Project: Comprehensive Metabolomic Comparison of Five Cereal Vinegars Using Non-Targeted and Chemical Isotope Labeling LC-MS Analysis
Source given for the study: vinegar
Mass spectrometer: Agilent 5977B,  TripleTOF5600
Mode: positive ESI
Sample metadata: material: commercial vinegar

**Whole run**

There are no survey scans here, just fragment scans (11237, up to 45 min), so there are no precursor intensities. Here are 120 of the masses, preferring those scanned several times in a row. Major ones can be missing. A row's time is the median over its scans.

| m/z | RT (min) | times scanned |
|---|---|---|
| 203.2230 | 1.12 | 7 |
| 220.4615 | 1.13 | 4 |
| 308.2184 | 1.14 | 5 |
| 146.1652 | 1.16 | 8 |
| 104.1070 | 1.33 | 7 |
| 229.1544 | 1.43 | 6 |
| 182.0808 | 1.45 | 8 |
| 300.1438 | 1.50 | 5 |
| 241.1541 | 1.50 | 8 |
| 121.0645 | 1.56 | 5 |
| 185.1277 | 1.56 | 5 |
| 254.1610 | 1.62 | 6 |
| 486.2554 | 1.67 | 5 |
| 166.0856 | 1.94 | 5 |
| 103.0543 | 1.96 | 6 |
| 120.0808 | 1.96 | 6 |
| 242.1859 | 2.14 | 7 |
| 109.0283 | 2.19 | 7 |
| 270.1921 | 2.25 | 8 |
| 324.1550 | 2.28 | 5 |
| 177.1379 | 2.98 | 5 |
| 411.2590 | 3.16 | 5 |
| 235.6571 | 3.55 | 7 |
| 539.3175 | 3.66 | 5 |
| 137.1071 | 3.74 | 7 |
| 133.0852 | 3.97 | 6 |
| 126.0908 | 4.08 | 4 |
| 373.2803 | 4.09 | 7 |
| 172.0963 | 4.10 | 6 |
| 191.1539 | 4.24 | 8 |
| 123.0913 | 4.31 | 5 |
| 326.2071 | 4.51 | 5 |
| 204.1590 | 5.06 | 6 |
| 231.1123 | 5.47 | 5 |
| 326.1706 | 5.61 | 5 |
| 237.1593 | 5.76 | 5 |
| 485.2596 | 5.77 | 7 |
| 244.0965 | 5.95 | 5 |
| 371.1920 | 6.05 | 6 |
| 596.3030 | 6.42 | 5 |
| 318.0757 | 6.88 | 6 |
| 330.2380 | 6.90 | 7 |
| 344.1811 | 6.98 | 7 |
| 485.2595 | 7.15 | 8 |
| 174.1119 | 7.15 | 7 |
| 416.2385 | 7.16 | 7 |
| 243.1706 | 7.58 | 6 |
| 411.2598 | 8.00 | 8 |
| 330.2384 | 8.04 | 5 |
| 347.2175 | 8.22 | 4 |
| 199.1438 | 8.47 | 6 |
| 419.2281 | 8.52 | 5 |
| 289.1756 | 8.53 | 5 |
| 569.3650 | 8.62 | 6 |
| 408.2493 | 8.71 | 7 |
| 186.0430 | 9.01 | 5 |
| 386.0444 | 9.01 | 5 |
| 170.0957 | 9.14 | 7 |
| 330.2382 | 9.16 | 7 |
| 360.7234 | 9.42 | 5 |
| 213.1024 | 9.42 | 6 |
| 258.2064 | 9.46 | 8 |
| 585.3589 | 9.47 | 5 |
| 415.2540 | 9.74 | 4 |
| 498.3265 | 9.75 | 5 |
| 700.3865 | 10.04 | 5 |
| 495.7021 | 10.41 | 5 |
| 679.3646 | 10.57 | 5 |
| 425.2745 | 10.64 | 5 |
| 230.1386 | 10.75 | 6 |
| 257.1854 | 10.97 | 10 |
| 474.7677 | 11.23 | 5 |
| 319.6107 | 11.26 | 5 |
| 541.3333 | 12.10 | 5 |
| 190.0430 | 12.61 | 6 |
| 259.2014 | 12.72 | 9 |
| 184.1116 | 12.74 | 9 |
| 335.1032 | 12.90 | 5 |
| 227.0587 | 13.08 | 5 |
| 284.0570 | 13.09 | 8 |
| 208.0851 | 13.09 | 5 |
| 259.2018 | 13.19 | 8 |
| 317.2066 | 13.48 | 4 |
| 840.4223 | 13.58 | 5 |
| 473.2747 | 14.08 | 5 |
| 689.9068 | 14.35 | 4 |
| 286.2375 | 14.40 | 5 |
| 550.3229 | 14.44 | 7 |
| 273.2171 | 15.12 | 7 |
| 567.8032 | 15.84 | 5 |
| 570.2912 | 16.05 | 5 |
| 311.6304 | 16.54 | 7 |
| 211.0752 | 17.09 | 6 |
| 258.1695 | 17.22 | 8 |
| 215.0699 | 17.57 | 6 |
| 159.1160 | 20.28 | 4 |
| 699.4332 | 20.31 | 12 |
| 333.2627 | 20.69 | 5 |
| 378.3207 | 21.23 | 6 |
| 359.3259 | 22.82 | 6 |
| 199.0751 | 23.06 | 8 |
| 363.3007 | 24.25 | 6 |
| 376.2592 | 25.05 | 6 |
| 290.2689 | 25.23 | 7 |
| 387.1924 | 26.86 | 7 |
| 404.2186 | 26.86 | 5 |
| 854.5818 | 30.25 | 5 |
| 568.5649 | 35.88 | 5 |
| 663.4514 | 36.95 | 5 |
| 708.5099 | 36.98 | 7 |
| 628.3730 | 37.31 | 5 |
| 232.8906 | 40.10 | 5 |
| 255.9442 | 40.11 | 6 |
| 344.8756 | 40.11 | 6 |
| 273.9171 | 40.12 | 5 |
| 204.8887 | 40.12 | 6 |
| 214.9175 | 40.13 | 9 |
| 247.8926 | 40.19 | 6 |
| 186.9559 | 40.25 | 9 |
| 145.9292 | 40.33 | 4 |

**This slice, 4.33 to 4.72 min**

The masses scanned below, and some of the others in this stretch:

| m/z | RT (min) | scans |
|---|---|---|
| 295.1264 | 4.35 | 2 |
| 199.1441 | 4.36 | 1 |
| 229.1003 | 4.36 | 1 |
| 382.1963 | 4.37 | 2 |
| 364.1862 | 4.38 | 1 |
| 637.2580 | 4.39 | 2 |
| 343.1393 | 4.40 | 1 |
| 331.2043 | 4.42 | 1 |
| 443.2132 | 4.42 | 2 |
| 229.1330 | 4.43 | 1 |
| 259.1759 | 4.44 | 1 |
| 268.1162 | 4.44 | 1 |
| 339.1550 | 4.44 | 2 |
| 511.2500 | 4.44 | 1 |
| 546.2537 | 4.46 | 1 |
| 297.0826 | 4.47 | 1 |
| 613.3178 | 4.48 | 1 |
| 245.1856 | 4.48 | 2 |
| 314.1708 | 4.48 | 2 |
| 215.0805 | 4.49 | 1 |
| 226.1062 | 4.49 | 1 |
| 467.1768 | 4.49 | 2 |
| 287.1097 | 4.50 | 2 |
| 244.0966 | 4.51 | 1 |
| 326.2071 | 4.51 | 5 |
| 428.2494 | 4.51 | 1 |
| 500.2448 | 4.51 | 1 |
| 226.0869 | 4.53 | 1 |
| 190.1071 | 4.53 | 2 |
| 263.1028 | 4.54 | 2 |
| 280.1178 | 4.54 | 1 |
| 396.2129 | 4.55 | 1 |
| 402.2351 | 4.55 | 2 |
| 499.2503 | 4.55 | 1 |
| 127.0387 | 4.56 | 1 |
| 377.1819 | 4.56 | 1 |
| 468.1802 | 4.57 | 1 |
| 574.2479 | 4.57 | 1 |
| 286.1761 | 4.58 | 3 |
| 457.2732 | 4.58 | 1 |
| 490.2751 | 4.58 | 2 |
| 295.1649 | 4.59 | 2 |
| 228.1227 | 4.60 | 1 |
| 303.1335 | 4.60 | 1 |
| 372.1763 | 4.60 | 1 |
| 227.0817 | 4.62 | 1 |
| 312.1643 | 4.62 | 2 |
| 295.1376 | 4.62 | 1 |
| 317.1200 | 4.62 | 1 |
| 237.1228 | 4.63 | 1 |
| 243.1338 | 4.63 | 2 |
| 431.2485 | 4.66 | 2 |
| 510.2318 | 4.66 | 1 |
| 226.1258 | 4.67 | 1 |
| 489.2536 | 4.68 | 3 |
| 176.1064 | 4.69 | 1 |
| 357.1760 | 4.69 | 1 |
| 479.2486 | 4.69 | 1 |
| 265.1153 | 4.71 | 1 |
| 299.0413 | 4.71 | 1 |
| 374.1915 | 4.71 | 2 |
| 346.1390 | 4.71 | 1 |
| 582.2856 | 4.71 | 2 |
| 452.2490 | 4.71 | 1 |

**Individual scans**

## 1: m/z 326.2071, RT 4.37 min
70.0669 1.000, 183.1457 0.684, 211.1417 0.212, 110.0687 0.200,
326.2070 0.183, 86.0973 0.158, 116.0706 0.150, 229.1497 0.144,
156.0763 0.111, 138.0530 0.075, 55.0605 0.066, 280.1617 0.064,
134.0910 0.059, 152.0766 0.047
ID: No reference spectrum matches. No confident formula. Small ions: 116.0706 C5H10NO2+, 86.0973 C5H12N+. Possible markers: 86.0973 (leucine or isoleucine immonium).

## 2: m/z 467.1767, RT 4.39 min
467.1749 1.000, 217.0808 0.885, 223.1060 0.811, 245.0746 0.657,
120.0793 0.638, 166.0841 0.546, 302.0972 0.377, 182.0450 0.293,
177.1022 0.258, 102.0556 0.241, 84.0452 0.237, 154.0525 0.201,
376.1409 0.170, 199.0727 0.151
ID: Likely formula C20H26N4O9 ([M+H]+, ion C20H27N4O9+). Confidence 0.96.

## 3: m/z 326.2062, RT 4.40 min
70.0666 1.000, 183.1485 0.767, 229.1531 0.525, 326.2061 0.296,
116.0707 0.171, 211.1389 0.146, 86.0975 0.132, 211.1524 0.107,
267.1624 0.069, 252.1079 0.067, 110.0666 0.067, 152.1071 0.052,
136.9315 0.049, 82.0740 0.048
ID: Ion formula probably C16H28N3O4+. This scan alone may not settle the call.

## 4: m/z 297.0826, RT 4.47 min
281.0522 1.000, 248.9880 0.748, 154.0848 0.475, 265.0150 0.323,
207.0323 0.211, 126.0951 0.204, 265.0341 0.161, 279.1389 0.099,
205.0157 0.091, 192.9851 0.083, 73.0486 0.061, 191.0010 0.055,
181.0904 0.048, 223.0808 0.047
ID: Likely siloxane background ion. Confidence 0.95.

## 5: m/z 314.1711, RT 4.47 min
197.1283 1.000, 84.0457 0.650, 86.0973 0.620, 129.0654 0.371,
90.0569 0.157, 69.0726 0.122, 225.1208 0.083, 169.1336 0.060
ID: Composition C14H24N3O5+; not identified further. Confidence 1.00.

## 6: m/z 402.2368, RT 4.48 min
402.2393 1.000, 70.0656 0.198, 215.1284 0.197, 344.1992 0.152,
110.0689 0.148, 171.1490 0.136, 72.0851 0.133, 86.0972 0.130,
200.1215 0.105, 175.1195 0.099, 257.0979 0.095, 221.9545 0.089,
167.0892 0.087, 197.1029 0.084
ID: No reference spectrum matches. No confident formula. Small ions: 86.0972 C5H12N+, 70.0656 C4H8N+. Possible markers: 86.0972 (leucine or isoleucine immonium), 70.0656 (proline immonium).

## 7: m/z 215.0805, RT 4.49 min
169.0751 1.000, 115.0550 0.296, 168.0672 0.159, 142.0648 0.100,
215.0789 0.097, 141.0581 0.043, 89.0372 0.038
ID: Likely formula C12H10N2O2 ([M+H]+, ion C12H11N2O2+). Confidence 1.00.

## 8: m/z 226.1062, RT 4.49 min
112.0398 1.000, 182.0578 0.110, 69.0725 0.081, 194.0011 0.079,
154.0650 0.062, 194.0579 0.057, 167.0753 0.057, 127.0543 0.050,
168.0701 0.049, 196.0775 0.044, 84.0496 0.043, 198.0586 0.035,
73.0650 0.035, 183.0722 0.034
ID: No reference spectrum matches. Formula candidates: C11H16NO4+ 0.31. Small ions: 112.0398 C5H6NO2+.

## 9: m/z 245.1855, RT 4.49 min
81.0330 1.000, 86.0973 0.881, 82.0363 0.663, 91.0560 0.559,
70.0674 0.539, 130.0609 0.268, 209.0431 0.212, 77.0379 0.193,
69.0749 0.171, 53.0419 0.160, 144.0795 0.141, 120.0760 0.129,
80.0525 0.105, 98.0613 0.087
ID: Ion formula probably C12H25N2O3+. The call may need more than this one scan.

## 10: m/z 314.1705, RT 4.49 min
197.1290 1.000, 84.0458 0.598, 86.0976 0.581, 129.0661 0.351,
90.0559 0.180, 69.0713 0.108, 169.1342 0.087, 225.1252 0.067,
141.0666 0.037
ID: Composition C14H24N3O5+; not identified further. Confidence 1.00.

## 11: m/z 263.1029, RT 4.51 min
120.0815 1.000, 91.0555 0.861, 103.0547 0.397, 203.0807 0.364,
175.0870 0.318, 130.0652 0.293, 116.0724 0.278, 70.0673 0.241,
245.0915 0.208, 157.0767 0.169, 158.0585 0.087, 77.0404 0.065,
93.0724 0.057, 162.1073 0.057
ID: Tentatively O=C(O)CC1NC(=O)C(Cc2ccccc2)NC1=O or a related isomer (C13H14N2O4, [M+H]+). Confidence 0.63. Class: Carboxylic acids and derivatives.

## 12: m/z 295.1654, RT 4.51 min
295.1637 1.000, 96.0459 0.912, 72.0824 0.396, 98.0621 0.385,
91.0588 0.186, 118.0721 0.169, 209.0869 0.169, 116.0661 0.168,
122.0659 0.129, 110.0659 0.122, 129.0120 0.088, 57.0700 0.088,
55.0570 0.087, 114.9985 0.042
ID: Ion formula probably C15H23N2O4+. This scan alone may not settle the call. Some main peaks are unassigned, so the spectrum may be mixed.

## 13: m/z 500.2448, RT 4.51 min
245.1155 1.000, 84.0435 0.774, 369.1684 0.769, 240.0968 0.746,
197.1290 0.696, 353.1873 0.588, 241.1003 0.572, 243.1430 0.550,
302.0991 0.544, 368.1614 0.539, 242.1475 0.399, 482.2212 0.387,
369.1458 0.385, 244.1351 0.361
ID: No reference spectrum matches. No confident formula.

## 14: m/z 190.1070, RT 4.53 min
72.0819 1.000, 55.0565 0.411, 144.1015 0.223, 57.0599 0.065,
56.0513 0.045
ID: Composition C8H16NO4+; not identified further. Confidence 1.00.

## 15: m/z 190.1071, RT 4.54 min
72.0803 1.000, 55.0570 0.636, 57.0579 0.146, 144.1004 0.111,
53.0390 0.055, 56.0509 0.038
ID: Composition C8H16NO4+; not identified further. Confidence 1.00.

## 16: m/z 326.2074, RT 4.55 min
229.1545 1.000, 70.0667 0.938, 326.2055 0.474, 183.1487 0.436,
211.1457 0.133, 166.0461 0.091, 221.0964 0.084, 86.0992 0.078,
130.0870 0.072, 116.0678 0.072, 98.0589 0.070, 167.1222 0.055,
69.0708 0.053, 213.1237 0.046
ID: Likely formula C16H27N3O4 ([M+H]+, ion C16H28N3O4+). Confidence 0.85. Class: Polypeptides. This scan alone may not settle the call.
Ranked candidates for C16H27N3O4 [M+H]+:
  Pro-Pro-Ile, CCC(C)C(NC(=O)C1CCCN1C(=O)C1CCCN1)C(=O)O, p=0.08
  Pro-Pro-Leu, CC(C)CC(NC(=O)C1CCCN1C(=O)C1CCCN1)C(=O)O, p=0.07
  other, p=0.85

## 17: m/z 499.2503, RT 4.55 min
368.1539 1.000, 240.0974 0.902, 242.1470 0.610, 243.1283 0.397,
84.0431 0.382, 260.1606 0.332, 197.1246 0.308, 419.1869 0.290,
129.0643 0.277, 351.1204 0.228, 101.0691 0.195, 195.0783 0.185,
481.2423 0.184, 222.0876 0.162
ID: Likely formula C21H34N6O8 ([M+H]+, ion C21H35N6O8+). Confidence 0.96. Class: Polypeptides.

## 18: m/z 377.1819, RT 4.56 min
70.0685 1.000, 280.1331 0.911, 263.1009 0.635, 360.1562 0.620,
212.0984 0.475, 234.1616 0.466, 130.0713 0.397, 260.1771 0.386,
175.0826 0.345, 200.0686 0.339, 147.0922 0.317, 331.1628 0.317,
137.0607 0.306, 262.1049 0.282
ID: Ion formula probably C18H25N4O5+. Confidence 0.57.
Ranked candidates for C18H24N4O5 [M+H]+:
  Pro-Asn-Phe, NC(=O)CC(NC(=O)C1CCCN1)C(=O)NC(Cc1ccccc1)C(=O)O, p=0.38
  other, p=0.62

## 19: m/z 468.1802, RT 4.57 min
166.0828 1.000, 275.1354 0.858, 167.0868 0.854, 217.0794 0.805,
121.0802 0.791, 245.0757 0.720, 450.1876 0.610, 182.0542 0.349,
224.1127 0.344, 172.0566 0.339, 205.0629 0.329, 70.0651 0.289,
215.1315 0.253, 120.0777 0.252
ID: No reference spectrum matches. Formula candidates: C21H30N3O7S+ 0.19. Small ions: 70.0651 C4H8N+. Possible markers: 70.0651 (proline immonium).

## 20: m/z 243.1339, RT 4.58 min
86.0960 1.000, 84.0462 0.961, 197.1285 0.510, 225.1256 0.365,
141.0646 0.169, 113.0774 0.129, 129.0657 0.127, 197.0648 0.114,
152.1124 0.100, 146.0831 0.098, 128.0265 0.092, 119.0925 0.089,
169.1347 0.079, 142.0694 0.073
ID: Ion formula probably C11H19N2O4+. This scan alone may not settle the call.

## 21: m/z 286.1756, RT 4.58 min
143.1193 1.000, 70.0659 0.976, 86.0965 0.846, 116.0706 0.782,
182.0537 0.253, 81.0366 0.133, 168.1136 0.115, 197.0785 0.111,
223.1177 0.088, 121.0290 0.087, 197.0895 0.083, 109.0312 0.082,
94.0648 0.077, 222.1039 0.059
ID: Composition C13H24N3O4+; not identified further. Possibly formed in the source. Confidence 1.00.

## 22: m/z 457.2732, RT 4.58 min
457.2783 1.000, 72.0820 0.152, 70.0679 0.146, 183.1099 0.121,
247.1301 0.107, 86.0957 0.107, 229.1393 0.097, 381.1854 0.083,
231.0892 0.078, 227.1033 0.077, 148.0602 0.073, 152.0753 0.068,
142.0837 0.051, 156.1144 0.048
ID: Possibly a dimer of the ion at 229.1393. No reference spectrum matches. No confident formula. Small ions: 86.0957 C5H12N+. Possible markers: 86.0957 (leucine or isoleucine immonium).

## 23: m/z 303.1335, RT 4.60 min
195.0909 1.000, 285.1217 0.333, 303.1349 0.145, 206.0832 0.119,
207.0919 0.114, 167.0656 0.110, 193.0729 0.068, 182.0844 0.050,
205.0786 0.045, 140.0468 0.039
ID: Likely formula C16H18N2O4 ([M+H]+, ion C16H19N2O4+). Confidence 0.96. Class: Harmala alkaloids.
Ranked candidates for C16H18N2O4 [M+H]+:
  Aspergillspin B, OCC(O)C(O)CC(O)c1nccc2c1[nH]c1ccccc12, p=0.57
  other, p=0.43

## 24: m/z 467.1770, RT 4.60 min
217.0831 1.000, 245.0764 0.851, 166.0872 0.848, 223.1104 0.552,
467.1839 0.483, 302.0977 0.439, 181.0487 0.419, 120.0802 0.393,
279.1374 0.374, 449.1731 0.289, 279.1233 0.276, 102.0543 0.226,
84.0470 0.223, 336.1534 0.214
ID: Ion formula probably C20H27N4O9+. Confidence 0.57.

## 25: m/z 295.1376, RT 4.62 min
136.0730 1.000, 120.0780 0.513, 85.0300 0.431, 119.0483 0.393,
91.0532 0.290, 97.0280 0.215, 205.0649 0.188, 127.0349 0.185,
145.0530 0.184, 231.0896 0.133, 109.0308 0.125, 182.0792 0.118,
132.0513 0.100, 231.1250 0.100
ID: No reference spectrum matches. No confident formula.

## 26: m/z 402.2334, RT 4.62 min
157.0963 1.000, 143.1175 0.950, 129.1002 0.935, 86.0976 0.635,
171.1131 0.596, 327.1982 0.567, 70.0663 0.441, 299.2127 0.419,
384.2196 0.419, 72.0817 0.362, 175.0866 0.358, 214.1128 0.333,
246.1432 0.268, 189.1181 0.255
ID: Likely formula C17H31N5O6 ([M+H]+, ion C17H32N5O6+). Confidence 0.91.

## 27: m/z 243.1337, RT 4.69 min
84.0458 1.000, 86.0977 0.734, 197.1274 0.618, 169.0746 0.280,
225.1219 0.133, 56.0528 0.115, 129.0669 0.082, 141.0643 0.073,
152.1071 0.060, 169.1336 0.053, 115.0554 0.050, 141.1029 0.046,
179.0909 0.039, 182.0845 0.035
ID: Ion formula probably C11H19N2O4+. This scan alone may not settle the call.

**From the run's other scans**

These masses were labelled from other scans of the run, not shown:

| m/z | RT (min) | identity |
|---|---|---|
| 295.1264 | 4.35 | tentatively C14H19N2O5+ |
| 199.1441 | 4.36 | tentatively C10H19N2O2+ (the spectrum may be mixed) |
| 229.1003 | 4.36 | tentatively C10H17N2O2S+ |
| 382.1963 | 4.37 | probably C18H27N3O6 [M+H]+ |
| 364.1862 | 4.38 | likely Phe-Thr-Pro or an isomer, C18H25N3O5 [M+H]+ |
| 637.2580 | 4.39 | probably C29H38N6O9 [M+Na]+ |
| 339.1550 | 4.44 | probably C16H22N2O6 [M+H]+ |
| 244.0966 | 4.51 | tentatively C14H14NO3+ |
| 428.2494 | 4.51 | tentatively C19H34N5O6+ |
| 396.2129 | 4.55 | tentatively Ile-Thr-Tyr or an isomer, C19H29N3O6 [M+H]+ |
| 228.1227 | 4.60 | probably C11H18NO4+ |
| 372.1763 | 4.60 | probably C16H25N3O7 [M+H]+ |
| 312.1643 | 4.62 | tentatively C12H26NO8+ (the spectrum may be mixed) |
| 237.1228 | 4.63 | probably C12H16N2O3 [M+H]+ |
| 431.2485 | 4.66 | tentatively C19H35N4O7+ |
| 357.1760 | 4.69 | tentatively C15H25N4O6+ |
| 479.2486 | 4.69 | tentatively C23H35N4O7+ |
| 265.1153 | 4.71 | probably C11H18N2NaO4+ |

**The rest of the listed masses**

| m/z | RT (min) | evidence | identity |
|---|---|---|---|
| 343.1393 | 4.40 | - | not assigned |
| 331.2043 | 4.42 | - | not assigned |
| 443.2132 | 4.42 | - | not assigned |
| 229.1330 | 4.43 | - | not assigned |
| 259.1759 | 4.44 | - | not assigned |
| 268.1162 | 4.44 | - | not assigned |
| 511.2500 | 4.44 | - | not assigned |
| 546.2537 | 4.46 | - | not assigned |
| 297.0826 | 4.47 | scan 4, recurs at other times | probably a siloxane background ion (perhaps background, or a peak's tail) |
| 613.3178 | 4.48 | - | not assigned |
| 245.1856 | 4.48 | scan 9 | tentatively C12H25N2O3+ |
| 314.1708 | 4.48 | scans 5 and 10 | C14H24N3O5+ |
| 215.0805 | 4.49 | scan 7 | probably C12H10N2O2 [M+H]+ |
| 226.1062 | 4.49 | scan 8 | not assigned |
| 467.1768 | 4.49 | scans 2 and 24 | probably C20H26N4O9 [M+H]+ |
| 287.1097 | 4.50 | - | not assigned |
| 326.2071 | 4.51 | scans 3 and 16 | probably C16H27N3O4 [M+H]+ |
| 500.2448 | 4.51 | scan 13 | not assigned |
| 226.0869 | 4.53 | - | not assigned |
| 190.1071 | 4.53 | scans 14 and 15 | C8H16NO4+ |
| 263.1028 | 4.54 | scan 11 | tentatively O=C(O)CC1NC(=O)C(Cc2ccccc2)NC1=O or an isomer, C13H14N2O4 [M+H]+ |
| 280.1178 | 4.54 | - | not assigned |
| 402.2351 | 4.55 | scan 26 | probably C17H31N5O6 [M+H]+ |
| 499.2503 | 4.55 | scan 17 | probably C21H34N6O8 [M+H]+ |
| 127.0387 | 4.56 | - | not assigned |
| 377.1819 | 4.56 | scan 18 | tentatively C18H25N4O5+ |
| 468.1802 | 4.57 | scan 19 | not assigned |
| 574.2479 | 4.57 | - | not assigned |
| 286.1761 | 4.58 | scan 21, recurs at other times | C13H24N3O4+ (perhaps background, or a peak's tail) |
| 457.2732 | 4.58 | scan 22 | not assigned |
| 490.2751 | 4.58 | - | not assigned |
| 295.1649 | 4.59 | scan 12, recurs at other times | tentatively C15H23N2O4+ (the spectrum may be mixed) (perhaps background, or a peak's tail) |
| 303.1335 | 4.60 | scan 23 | probably C16H18N2O4 [M+H]+ |
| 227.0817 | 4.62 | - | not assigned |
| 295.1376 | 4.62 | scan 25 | not assigned |
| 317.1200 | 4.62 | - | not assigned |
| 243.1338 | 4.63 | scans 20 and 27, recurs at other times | tentatively C11H19N2O4+ (perhaps background, or a peak's tail) |
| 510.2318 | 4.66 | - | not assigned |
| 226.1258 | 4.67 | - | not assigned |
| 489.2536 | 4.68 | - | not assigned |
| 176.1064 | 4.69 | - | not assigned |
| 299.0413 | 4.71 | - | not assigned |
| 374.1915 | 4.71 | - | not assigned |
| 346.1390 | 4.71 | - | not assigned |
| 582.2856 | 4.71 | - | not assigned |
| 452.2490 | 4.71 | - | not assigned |